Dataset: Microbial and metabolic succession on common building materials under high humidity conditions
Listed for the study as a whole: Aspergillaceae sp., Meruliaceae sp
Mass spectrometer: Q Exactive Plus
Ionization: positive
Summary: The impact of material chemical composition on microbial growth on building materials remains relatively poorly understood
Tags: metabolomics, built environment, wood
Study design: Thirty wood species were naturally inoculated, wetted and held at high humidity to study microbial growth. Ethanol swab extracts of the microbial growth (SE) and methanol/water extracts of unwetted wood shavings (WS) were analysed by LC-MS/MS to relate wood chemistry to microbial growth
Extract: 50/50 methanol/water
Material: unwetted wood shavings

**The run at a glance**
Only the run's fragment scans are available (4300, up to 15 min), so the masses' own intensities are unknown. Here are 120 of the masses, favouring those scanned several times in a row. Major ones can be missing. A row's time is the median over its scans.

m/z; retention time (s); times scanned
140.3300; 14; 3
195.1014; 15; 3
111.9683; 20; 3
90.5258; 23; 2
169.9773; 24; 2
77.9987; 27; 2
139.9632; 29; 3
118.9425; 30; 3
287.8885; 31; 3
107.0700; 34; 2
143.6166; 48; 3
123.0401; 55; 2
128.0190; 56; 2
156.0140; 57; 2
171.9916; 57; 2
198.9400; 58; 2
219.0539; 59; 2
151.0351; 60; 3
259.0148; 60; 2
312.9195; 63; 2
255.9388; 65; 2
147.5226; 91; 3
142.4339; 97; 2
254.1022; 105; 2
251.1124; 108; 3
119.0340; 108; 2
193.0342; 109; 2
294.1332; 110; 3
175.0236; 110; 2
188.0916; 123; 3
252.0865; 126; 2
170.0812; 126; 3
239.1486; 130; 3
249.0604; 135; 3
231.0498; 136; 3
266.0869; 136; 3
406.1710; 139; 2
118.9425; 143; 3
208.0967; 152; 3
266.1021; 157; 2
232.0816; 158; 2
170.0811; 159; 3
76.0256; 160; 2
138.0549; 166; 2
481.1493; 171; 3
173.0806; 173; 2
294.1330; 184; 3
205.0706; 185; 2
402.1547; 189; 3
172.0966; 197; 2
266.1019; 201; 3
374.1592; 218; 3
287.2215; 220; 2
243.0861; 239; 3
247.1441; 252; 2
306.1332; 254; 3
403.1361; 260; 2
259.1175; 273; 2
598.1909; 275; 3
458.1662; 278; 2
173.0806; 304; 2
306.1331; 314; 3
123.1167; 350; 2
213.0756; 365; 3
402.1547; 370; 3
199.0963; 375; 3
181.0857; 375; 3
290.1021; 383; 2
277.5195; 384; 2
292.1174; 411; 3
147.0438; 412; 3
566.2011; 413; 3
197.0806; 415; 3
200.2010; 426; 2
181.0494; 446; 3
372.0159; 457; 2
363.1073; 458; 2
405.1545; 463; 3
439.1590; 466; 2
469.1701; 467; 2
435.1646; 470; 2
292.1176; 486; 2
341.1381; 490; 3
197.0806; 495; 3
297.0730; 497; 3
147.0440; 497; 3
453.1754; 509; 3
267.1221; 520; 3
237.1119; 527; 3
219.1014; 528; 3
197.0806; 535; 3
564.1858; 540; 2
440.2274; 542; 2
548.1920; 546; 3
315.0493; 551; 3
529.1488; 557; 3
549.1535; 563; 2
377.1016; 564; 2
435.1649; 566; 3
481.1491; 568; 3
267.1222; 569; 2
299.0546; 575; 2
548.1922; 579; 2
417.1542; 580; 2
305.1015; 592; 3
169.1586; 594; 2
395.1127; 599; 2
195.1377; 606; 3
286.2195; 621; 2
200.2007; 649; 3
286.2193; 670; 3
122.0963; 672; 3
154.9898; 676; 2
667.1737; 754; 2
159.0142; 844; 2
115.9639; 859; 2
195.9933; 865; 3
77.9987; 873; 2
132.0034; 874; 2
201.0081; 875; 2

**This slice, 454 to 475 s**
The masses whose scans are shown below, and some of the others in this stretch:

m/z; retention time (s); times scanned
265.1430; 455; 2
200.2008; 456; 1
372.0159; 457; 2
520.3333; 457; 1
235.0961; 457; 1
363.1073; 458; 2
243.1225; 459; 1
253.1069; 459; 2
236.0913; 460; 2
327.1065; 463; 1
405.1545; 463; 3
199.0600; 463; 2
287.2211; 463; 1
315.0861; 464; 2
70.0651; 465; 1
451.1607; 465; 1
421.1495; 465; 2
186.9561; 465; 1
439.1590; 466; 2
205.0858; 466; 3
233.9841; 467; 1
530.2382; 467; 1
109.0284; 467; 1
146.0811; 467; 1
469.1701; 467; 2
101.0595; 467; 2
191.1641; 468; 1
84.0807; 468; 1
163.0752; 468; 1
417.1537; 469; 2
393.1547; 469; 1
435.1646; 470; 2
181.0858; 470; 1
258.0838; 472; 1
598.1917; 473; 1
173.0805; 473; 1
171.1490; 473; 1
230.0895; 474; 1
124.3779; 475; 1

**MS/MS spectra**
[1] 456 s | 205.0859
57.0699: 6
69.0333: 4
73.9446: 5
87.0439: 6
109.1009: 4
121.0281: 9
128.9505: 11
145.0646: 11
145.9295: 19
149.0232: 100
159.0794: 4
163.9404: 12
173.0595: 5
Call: Tentatively Monobutyl phthalate, CCCCOC(=O)c1ccccc1C(=O)O or a related isomer (C12H14O4, [M+H-H2O]+).
Assigned peaks:
- m/z 173.0595 C11H9O2+ (CH4O lost)
- m/z 149.0232 C8H5O3+ (C4H8 lost)
- m/z 145.0646 C10H9O+ (C2H4O2 lost)
- m/z 121.0281 C7H5O2+ (C5H8O lost)
- m/z 87.0439 C4H7O2+ (C8H6O lost)
- m/z 57.0699 C4H9+ (C8H4O3 lost)
Possible structures for C12H14O4 [M+H-H2O]+ (probability):
- Monobutyl phthalate, CCCCOC(=O)c1ccccc1C(=O)O 0.26
- not listed 0.74

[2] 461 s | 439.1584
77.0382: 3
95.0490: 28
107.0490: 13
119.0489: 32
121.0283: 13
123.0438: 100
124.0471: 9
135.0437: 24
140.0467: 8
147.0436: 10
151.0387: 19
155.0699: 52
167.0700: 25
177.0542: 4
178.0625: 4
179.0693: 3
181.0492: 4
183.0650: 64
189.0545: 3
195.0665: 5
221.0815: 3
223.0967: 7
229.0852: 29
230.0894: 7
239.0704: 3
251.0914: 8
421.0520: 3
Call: Likely formula C21H26O10 ([M+H]+, ion C21H27O10+).
Assigned peaks:
- m/z 251.0914 C13H15O5+ (C8H12O5 lost)
- m/z 229.0852 C14H13O3+
- m/z 223.0967 C12H15O4+
- m/z 183.0650 C9H11O4+
- m/z 167.0700 C9H11O3+
- m/z 155.0699 C8H11O3+
- m/z 151.0387 C8H7O3+
- m/z 147.0436 C9H7O2+
- m/z 135.0437 C8H7O2+
- m/z 123.0438 C7H7O2+
- m/z 121.0283 C7H5O2+
- m/z 119.0489 C8H7O+
- m/z 107.0490 C7H7O+
- m/z 95.0490 C6H7O+
Possible structures for C21H26O10 [M+H]+ (probability):
- COc1cc(C(O)C(CO)Oc2c(OC)cc(C(=O)CO)cc2OC)cc(OC)c1O (in silico) 0.19
- not listed 0.81

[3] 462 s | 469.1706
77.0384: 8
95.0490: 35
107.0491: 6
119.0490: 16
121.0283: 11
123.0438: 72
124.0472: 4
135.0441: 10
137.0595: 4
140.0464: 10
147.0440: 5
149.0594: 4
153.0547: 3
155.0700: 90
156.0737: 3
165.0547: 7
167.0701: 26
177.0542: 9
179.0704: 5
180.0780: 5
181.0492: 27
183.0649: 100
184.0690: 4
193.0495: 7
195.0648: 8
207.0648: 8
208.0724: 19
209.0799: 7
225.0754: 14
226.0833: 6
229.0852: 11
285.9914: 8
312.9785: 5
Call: Likely formula C22H28O11 ([M+H]+, ion C22H29O11+).
Assigned peaks:
- m/z 229.0852 C14H13O3+
- m/z 225.0754 C11H13O5+
- m/z 209.0799 C11H13O4+
- m/z 208.0724 C11H12O4+•
- m/z 207.0648 C11H11O4+
- m/z 195.0648 C10H11O4+
- m/z 193.0495 C10H9O4+
- m/z 183.0649 C9H11O4+
- m/z 181.0492 C9H9O4+
- m/z 179.0704 C10H11O3+
- m/z 177.0542 C10H9O3+
- m/z 167.0701 C9H11O3+
- m/z 165.0547 C9H9O3+
- m/z 155.0700 C8H11O3+
- m/z 149.0594 C9H9O2+
- m/z 147.0440 C9H7O2+
- m/z 140.0464 C7H8O3+•
- m/z 135.0441 C8H7O2+
- m/z 123.0438 C7H7O2+
- m/z 121.0283 C7H5O2+
- m/z 119.0490 C8H7O+
- m/z 107.0491 C7H7O+
- m/z 95.0490 C6H7O+
- m/z 77.0384 C6H5+
Possible structures for C22H28O11 [M+H]+ (probability):
- COc1cc(C(=O)C(CO)Oc2c(OC)cc(C(O)C(O)CO)cc2OC)cc(OC)c1O (in silico) 0.13
- not listed 0.87

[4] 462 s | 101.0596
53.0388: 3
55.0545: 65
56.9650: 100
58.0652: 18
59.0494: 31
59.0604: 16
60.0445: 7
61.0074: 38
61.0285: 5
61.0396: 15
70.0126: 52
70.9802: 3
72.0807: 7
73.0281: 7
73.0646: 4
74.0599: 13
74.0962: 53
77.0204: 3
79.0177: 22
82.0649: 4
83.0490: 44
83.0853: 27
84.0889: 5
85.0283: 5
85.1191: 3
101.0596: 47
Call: Ion formula C5H9O2+; adduct and structure open. Possibly formed in the source. Much of the strong signal is not assigned to this ion.

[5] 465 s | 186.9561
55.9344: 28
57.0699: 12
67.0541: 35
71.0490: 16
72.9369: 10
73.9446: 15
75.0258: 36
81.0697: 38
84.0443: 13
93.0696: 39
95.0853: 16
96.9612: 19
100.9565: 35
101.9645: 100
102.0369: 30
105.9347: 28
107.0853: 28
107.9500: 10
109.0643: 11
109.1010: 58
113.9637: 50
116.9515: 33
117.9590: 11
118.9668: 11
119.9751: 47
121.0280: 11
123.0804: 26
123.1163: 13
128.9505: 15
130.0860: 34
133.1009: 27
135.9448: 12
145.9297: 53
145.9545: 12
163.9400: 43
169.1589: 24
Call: Likely inorganic or metal-containing ion. This scan alone may not settle the call.

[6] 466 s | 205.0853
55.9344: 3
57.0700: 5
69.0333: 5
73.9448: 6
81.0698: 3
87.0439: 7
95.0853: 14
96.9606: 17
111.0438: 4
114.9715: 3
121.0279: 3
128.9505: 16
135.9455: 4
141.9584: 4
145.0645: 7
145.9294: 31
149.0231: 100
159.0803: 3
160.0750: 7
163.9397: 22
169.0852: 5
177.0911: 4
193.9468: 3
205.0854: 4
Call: [M+H-H2O]+ of C12H14O4; best candidate, uncertain: Monobutyl phthalate, CCCCOC(=O)c1ccccc1C(=O)O. Class: Benzene and substituted derivatives.
Assigned peaks:
- m/z 205.0854 precursor
- m/z 149.0231 C8H5O3+ (C4H8 lost)
- m/z 145.0645 C10H9O+ (C2H4O2 lost)
- m/z 87.0439 C4H7O2+ (C8H6O lost)
- m/z 69.0333 C4H5O+ (C8H8O2 lost)
- m/z 57.0700 C4H9+ (C8H4O3 lost)
Possible structures for C12H14O4 [M+H-H2O]+ (probability):
- Monobutyl phthalate, CCCCOC(=O)c1ccccc1C(=O)O 0.58
- not listed 0.42

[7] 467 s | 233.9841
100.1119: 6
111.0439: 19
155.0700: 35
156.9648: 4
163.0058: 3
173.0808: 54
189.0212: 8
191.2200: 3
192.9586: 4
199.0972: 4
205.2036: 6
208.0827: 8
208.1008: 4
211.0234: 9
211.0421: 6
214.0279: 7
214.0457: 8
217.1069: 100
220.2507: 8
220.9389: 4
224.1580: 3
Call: Formula: undetermined. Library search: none.

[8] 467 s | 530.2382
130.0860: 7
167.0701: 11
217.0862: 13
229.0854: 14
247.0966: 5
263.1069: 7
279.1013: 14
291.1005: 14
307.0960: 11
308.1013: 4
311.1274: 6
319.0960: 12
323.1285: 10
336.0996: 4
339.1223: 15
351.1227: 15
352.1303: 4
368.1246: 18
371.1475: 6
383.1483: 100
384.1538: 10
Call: Tentative composition C28H36NO9+.
Assigned peaks:
- m/z 383.1483 C22H23O6+ (C6H13NO3 lost)
- m/z 371.1475 C21H23O6+ (C7H13NO3 lost)
- m/z 368.1246 C21H20O6+•
- m/z 351.1227 C21H19O5+ (C7H17NO4 lost)
- m/z 339.1223 C20H19O5+ (C8H17NO4 lost)
- m/z 311.1274 C19H19O4+
- m/z 307.0960 C19H15O4+
- m/z 291.1005 C19H15O3+
- m/z 279.1013 C18H15O3+
- m/z 263.1069 C18H15O2+
- m/z 247.0966 C14H15O4+
- m/z 229.0854 C14H13O3+
- m/z 217.0862 C13H13O3+
- m/z 167.0701 C9H11O3+
- m/z 130.0860 C6H12NO2+

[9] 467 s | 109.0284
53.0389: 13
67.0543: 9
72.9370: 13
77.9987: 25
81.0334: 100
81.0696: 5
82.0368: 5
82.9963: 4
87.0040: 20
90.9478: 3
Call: Ion formula C6H5O2+; adduct and structure open. Possibly formed in the source.
Assigned peaks:
- m/z 81.0334 C5H5O+ (CO lost)
- m/z 53.0389 C4H5+ (C2O2 lost)

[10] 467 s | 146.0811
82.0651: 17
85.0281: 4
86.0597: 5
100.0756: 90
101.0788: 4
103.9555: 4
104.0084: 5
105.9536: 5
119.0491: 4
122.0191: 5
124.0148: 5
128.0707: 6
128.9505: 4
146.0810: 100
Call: Likely formula C6H11NO3 ([M+H]+, ion C6H12NO3+).
Assigned peaks:
- m/z 146.0810 precursor
- m/z 128.0707 C6H10NO2+ (H2O lost)
- m/z 100.0756 C5H10NO+ (CH2O2 lost)
- m/z 86.0597 C4H8NO+ (C2H4O2 lost)
- m/z 85.0281 C4H5O2+ (C2H7NO lost)
- m/z 82.0651 C5H8N+ (CH2O2 + H2O lost)
Possible structures for C6H11NO3 [M+H]+ (probability):
- CN1CC(O)CC1C(=O)O 0.07
- O=C(O)C1CCC(O)CN1 0.06
- not listed 0.87

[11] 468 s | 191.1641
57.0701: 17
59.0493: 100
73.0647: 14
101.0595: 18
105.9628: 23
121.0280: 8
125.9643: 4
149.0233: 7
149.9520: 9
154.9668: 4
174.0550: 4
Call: Likely formula C10H22O3 ([M+H]+, ion C10H23O3+).
Assigned peaks:
- m/z 101.0595 C5H9O2+
- m/z 73.0647 C4H9O+ (C6H14O2 lost)
- m/z 59.0493 C3H7O+ (C7H16O2 lost)
- m/z 57.0701 C4H9+ (C6H14O3 lost)
Possible structures for C10H22O3 [M+H]+ (probability):
- 1-(1-butoxypropan-2-yloxy)propan-2-ol, CCCCOCC(C)OCC(C)O 0.18
- 2-(2-butoxypropoxy)propan-1-ol, CCCCOC(C)COC(C)CO 0.05
- not listed 0.77

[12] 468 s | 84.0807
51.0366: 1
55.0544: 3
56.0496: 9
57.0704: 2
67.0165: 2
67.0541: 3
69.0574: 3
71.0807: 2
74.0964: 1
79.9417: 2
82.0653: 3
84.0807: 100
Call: Ion formula C5H10N+; adduct and structure open. This scan alone may not settle the call.
Assigned peaks:
- m/z 84.0807 precursor
- m/z 67.0541 C5H7+ (NH3 lost)
- m/z 57.0704 C4H9+ (HCN lost)
- m/z 56.0496 C3H6N+ (C2H4 lost)
- m/z 55.0544 C4H7+ (CH3N lost)

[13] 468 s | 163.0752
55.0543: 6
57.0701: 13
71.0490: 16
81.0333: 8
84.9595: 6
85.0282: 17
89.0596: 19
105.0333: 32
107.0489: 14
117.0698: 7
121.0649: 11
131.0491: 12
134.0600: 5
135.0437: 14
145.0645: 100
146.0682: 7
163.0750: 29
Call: Ion formula C10H11O2+; adduct and structure open.
Assigned peaks:
- m/z 163.0750 precursor
- m/z 145.0645 C10H9O+ (H2O lost)
- m/z 135.0437 C8H7O2+ (C2H4 lost)
- m/z 131.0491 C9H7O+ (CH4O lost)
- m/z 121.0649 C8H9O+ (C2H2O lost)
- m/z 117.0698 C9H9+ (CH2O2 lost)
- m/z 107.0489 C7H7O+ (C3H4O lost)
- m/z 105.0333 C7H5O+ (C3H6O lost)
- m/z 85.0282 C4H5O2+ (C6H6 lost)
- m/z 81.0333 C5H5O+ (C5H6O lost)
- m/z 71.0490 C4H7O+ (C6H4O lost)
- m/z 55.0543 C4H7+ (C6H4O2 lost)

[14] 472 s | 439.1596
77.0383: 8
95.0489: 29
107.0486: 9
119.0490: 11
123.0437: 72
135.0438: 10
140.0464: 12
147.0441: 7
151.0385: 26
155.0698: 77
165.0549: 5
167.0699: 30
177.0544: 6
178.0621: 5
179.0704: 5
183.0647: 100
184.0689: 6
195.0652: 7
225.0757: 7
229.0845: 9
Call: Likely formula C21H26O10 ([M+H]+, ion C21H27O10+).
Assigned peaks:
- m/z 225.0757 C11H13O5+
- m/z 195.0652 C10H11O4+
- m/z 183.0647 C9H11O4+
- m/z 179.0704 C10H11O3+
- m/z 177.0544 C10H9O3+
- m/z 167.0699 C9H11O3+
- m/z 165.0549 C9H9O3+
- m/z 155.0698 C8H11O3+
- m/z 151.0385 C8H7O3+
- m/z 147.0441 C9H7O2+
- m/z 140.0464 C7H8O3+•
- m/z 135.0438 C8H7O2+
- m/z 123.0437 C7H7O2+
- m/z 119.0490 C8H7O+
- m/z 107.0486 C7H7O+
- m/z 95.0489 C6H7O+
- m/z 77.0383 C6H5+
Possible structures for C21H26O10 [M+H]+ (probability):
- COc1cc(C(O)C(CO)Oc2c(OC)cc(C(=O)CO)cc2OC)cc(OC)c1O (in silico) 0.19
- not listed 0.81

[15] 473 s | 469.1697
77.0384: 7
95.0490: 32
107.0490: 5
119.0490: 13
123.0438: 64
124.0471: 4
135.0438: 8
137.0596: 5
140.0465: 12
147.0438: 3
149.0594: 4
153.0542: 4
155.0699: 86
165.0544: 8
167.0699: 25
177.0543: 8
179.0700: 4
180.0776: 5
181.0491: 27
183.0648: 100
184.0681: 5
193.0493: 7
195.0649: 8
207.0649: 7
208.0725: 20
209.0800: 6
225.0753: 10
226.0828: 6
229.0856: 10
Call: Ion formula C22H29O11+; adduct and structure open.
Assigned peaks:
- m/z 229.0856 C14H13O3+
- m/z 225.0753 C11H13O5+
- m/z 209.0800 C11H13O4+
- m/z 208.0725 C11H12O4+•
- m/z 207.0649 C11H11O4+
- m/z 195.0649 C10H11O4+
- m/z 193.0493 C10H9O4+
- m/z 183.0648 C9H11O4+
- m/z 181.0491 C9H9O4+
- m/z 179.0700 C10H11O3+
- m/z 177.0543 C10H9O3+
- m/z 167.0699 C9H11O3+
- m/z 165.0544 C9H9O3+
- m/z 155.0699 C8H11O3+
- m/z 153.0542 C8H9O3+
- m/z 140.0465 C7H8O3+•
- m/z 137.0596 C8H9O2+
- m/z 135.0438 C8H7O2+
- m/z 123.0438 C7H7O2+
- m/z 119.0490 C8H7O+
- m/z 107.0490 C7H7O+
- m/z 95.0490 C6H7O+
- m/z 77.0384 C6H5+

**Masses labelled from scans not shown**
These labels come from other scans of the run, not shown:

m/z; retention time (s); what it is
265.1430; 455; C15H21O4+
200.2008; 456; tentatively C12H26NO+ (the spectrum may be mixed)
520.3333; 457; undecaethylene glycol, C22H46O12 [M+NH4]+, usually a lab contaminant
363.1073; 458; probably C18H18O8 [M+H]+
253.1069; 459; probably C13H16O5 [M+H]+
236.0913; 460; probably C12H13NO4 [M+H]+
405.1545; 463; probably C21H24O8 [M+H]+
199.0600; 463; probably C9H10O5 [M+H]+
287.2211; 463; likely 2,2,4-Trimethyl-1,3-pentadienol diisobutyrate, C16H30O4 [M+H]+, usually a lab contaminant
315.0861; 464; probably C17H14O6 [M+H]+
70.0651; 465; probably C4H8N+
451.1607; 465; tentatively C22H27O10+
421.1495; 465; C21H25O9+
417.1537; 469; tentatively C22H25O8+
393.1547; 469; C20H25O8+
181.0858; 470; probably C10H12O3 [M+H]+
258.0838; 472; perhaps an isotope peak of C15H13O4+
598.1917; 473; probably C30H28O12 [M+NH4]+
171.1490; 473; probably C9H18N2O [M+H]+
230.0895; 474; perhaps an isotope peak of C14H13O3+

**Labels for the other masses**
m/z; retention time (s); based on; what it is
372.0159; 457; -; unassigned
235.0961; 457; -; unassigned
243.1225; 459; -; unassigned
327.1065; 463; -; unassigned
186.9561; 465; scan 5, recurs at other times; probably an inorganic or metal-containing ion (perhaps background, or a peak's tail)
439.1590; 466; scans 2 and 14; probably C21H26O10 [M+H]+
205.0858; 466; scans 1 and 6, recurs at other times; tentatively Monobutyl phthalate or an isomer, C12H14O4 [M+H-H2O]+, usually a lab contaminant (perhaps background, or a peak's tail)
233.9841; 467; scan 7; unassigned
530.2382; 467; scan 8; tentatively C28H36NO9+
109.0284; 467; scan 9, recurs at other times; C6H5O2+ (perhaps background, or a peak's tail)
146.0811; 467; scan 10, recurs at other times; probably C6H11NO3 [M+H]+ (perhaps background, or a peak's tail)
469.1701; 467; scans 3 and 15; probably C22H28O11 [M+H]+
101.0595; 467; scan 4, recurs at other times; probably C5H9O2+ (the spectrum may be mixed) (perhaps background, or a peak's tail)
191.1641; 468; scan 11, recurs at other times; probably C10H22O3 [M+H]+ (perhaps background, or a peak's tail)
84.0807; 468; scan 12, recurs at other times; probably C5H10N+ (perhaps background, or a peak's tail)
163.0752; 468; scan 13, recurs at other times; C10H11O2+ (perhaps background, or a peak's tail)
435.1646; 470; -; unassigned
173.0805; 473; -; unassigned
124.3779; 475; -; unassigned